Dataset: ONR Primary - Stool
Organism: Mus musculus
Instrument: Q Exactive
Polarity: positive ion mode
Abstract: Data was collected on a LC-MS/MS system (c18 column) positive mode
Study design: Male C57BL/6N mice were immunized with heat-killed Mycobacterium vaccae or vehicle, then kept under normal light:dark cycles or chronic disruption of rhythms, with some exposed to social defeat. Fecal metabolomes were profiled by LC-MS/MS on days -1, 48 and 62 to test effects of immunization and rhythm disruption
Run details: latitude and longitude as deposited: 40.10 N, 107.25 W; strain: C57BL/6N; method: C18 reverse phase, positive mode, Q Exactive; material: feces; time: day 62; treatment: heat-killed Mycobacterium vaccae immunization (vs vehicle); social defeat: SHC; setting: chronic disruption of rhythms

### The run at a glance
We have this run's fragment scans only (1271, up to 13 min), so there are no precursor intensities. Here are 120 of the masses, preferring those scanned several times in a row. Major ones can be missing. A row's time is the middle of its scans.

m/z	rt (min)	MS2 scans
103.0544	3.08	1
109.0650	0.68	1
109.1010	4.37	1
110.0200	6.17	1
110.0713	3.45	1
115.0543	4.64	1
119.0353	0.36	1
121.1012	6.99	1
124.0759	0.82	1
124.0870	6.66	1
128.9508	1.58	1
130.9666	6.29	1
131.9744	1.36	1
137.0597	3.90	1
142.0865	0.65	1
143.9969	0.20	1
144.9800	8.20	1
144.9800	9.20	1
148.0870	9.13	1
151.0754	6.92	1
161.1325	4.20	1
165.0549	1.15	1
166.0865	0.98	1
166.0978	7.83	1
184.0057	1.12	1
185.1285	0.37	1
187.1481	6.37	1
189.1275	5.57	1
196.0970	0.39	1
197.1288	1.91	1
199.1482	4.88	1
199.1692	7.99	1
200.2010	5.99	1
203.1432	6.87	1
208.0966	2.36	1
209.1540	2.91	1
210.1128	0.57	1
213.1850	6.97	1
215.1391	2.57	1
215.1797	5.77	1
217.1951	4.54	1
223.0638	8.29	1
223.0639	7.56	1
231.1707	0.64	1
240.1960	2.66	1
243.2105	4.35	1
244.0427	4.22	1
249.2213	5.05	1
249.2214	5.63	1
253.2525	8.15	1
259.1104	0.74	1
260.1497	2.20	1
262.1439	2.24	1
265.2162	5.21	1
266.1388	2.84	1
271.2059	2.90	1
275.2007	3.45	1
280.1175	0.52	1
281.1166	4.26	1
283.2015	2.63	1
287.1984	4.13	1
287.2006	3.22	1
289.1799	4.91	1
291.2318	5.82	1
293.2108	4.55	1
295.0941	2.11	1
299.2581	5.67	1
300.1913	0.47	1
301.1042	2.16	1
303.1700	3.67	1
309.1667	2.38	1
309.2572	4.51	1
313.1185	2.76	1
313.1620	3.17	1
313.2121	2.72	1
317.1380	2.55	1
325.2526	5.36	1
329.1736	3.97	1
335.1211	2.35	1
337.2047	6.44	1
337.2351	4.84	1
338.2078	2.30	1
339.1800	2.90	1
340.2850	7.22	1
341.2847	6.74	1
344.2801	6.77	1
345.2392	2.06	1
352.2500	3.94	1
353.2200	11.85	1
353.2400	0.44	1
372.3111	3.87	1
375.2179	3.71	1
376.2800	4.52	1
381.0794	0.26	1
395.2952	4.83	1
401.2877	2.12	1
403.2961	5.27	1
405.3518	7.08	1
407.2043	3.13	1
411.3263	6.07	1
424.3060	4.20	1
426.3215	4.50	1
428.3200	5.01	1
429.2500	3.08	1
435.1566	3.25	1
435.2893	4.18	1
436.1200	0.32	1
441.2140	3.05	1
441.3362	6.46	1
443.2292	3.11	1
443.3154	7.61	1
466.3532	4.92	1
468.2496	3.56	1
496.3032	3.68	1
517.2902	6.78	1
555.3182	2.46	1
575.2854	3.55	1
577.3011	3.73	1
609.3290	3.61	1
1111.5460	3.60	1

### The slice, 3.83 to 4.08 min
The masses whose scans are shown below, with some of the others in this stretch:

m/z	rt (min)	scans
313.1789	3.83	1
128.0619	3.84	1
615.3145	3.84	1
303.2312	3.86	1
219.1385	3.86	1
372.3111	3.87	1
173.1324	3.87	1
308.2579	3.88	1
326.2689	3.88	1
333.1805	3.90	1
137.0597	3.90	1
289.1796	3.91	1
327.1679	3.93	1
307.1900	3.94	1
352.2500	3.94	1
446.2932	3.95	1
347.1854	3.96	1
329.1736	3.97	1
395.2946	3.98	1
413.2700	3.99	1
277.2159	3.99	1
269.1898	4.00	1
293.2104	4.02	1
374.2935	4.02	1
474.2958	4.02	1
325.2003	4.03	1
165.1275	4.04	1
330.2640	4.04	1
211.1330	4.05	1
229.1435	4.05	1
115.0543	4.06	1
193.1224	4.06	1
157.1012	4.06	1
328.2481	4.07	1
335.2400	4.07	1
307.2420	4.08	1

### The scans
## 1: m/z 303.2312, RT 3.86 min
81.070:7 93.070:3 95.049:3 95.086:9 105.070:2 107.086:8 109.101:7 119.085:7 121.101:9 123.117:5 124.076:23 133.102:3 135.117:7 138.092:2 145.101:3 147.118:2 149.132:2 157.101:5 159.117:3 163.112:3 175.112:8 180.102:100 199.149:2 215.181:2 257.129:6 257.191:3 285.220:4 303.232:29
Tentative composition C20H31O2+. A better scan would help confirm this. Much of the strong signal is not assigned to this ion.

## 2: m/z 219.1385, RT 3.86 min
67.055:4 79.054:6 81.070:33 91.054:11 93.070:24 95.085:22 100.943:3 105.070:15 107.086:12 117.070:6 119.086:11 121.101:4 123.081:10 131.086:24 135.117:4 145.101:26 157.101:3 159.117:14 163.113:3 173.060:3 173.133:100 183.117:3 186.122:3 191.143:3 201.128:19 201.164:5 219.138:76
Ion formula C14H19O2+; adduct and structure open.

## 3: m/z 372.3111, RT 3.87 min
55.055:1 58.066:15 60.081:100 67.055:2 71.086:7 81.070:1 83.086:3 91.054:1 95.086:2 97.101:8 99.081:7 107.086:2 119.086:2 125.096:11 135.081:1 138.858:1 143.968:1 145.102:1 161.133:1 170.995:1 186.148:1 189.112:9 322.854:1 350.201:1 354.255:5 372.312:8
Ion formula C21H42NO4+; adduct and structure open.

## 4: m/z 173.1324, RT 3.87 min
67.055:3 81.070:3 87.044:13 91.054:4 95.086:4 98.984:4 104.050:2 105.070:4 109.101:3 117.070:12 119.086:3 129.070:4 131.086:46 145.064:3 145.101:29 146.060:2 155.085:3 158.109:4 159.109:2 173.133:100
Ion formula C13H17+; adduct and structure open.

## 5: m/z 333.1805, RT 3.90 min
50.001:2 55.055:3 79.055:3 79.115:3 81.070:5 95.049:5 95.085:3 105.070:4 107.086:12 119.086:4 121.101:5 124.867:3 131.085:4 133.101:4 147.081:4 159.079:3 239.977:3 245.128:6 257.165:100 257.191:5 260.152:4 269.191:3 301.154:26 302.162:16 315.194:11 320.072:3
Losses from the precursor: CH4O to 301.154. Ion C18H25N2O4+, likely [M+H]+ of C18H24N2O4; structure open.

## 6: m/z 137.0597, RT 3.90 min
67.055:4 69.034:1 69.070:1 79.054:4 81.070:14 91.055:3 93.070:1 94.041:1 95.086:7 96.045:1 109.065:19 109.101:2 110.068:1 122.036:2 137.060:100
Ion formula C8H9O2+; adduct and structure open.

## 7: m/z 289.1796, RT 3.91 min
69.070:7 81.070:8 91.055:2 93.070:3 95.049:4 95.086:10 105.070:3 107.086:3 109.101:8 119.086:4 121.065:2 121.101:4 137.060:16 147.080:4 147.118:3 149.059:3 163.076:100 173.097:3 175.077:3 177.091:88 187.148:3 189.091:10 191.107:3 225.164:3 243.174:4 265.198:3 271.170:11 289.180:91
Ion formula C18H25O3+; adduct and structure open. Likely class: Prenol lipids.

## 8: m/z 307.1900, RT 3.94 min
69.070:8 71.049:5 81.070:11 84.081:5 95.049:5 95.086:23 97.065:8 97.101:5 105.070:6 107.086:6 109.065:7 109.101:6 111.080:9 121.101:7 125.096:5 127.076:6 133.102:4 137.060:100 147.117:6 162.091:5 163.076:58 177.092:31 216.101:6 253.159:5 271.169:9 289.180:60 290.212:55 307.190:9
Ion formula C18H27O4+; adduct and structure open.

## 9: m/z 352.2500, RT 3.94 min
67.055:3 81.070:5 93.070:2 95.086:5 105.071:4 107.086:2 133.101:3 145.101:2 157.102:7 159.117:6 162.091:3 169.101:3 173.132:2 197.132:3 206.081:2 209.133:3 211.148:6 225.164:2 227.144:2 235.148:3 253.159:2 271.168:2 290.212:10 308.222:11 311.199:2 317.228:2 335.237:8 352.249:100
Tentative composition C20H34NO4+.

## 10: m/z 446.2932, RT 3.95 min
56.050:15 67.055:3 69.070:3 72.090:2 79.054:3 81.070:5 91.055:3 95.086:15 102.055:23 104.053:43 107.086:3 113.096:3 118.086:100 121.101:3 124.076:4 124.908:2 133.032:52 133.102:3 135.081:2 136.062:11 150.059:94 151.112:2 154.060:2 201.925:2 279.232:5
Ion C23H44NO5S+, likely [M+H]+ of C23H43NO5S; structure open. Likely class: Carboxylic acids and derivatives. A better scan would help confirm this.

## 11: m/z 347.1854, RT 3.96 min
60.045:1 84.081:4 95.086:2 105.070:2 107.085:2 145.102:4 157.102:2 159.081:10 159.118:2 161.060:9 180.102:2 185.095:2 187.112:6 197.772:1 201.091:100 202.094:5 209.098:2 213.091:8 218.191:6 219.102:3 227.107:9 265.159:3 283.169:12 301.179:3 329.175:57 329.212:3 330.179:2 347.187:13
Ion formula C20H27O5+; adduct and structure open. Likely class: Prenol lipids.

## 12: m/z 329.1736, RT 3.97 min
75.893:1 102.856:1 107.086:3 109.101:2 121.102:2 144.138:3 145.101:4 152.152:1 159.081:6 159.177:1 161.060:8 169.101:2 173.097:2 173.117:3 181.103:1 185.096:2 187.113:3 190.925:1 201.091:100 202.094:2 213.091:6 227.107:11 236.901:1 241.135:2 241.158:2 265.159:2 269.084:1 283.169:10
Level 3: related to the [M+H]+ ion of 1,4a-dimethyl-9-oxo-7-propan-2-yl-3,4,10,10a-tetrahydro-2H-phenanthrene-1-carboxylic acid, CC(C)c1ccc2c(c1)C(=O)CC1C(C)(C(=O)O)CCCC21C, with +O -H2 (+13.9793 Da). That gives C20H24O4 ([M+H]+). The link is tentative.

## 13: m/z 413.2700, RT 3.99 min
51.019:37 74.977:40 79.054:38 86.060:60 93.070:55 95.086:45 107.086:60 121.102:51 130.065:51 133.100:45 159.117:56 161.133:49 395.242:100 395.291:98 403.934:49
Tentative composition C26H37O4+. A better scan would help confirm this.

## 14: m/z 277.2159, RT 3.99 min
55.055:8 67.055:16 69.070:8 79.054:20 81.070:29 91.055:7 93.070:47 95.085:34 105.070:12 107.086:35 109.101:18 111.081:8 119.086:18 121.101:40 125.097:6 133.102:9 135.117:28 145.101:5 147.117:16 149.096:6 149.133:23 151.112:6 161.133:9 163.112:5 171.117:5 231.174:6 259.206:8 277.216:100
Ion formula C18H29O2+; adduct and structure open.

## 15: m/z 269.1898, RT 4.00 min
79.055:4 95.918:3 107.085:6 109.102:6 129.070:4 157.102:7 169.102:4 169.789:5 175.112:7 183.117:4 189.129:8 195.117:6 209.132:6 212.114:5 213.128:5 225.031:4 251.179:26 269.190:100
Ion formula C19H25O+; adduct and structure open.
Structure candidates, most likely first: CC12CCC(O)CC1=CCC1=C2CCC2(C)C(=O)CCC12 as [M+H-H2O]+, p=41%; CC12CCC3C(=CC=C4C=CCCC43C)C1CCC2=O as [M+H]+, p=12%; something else, p=47%

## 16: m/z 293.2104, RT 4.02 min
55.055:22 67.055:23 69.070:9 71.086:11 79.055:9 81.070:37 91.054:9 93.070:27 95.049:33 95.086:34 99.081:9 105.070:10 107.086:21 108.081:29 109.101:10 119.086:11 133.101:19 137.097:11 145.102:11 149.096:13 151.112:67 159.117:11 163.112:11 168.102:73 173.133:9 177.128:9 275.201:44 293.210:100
Losses from the precursor: H2O to 275.201. Fragments with one fitting formula: 151.112 C10H15O+, 95.086 C7H11+, 95.049 C6H7O+, 93.070 C7H9+, 81.070 C6H9+.

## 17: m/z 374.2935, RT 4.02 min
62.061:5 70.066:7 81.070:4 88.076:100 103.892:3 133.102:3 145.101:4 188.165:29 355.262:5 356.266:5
Fragments with one fitting formula: 88.076 C4H10NO+, 70.066 C4H8N+, 62.061 C2H8NO+.

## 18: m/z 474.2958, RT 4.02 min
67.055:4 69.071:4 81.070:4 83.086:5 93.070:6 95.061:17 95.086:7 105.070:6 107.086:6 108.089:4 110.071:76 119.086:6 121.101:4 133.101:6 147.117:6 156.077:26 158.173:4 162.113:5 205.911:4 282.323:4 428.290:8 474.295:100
Losses from the precursor: CH2O2 to 428.290. Tentative composition C24H41N3NaO5+. Another ion of the same compound would help confirm this.

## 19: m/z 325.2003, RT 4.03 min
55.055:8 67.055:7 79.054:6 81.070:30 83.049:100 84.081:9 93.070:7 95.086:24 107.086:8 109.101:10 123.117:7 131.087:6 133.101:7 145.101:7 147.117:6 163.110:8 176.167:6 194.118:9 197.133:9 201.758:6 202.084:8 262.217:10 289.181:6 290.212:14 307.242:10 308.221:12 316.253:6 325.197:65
Fragments with one fitting formula: 109.101 C8H13+, 95.086 C7H11+, 84.081 C5H10N+, 83.049 C5H7O+, 81.070 C6H9+. Candidate ion formulas, none certain: C18H29O5+ 0.16.

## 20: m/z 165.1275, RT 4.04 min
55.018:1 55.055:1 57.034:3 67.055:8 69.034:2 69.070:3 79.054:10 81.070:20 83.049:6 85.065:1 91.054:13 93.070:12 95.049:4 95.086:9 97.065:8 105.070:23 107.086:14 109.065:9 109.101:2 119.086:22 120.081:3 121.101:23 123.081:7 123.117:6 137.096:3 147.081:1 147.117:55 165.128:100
Ion C11H17O+, likely [M+H]+ of C11H16O; structure open. Likely class: Organooxygen compounds.
Structure candidates for C11H16O [M+H]+, most likely first: bicyclo[5.3.1]undec-7-en-2-one, O=C1CCCCC2=CCCC1C2, p=10%; something else, p=90%

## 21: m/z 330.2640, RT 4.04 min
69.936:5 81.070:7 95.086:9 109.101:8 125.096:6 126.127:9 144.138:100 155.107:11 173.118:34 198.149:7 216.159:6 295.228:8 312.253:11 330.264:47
Ion formula C18H36NO4+; adduct and structure open.

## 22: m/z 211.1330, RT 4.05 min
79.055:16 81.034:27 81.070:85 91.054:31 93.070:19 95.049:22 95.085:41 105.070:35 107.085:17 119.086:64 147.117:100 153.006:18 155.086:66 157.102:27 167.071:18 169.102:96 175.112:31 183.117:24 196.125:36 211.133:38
Ion formula C12H19O3+; adduct and structure open.

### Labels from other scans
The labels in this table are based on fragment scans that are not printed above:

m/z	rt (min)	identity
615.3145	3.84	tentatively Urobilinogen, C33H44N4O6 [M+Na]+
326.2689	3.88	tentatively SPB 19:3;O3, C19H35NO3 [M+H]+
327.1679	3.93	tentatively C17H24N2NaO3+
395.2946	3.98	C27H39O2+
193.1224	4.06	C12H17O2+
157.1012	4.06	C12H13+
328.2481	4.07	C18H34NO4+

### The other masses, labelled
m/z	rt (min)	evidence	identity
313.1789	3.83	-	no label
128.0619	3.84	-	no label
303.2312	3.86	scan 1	tentatively C20H31O2+ (the spectrum may be mixed)
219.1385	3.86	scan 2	C14H19O2+
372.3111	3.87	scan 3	C21H42NO4+
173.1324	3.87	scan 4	C13H17+
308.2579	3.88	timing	probably [M+H-H2O]+ of the molecule that gives 326.2689 (tentatively SPB 19:3;O3)
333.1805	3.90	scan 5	probably C18H24N2O4 [M+H]+
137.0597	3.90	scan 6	C8H9O2+
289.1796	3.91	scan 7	C18H25O3+
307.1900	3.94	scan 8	C18H27O4+
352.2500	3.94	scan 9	tentatively C20H34NO4+
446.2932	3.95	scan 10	probably C23H43NO5S [M+H]+
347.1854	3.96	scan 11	C20H27O5+
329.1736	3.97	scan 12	probably C20H24O4 [M+H]+
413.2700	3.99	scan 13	tentatively C26H37O4+
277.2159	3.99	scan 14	C18H29O2+
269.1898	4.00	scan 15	C19H25O+
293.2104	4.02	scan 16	no label
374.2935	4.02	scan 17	no label
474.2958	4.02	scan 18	tentatively C24H41N3NaO5+
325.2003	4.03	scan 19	no label
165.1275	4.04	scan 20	probably C11H16O [M+H]+
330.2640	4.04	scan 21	C18H36NO4+
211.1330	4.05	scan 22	C12H19O3+
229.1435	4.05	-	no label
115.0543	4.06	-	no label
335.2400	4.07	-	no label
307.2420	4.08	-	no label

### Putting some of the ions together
- At 3.88 min, 2 masses probably come from one molecule, tentatively SPB 19:3;O3 (C19H35NO3): 326.2689 [M+H]+ and 308.2579 [M+H-H2O]+.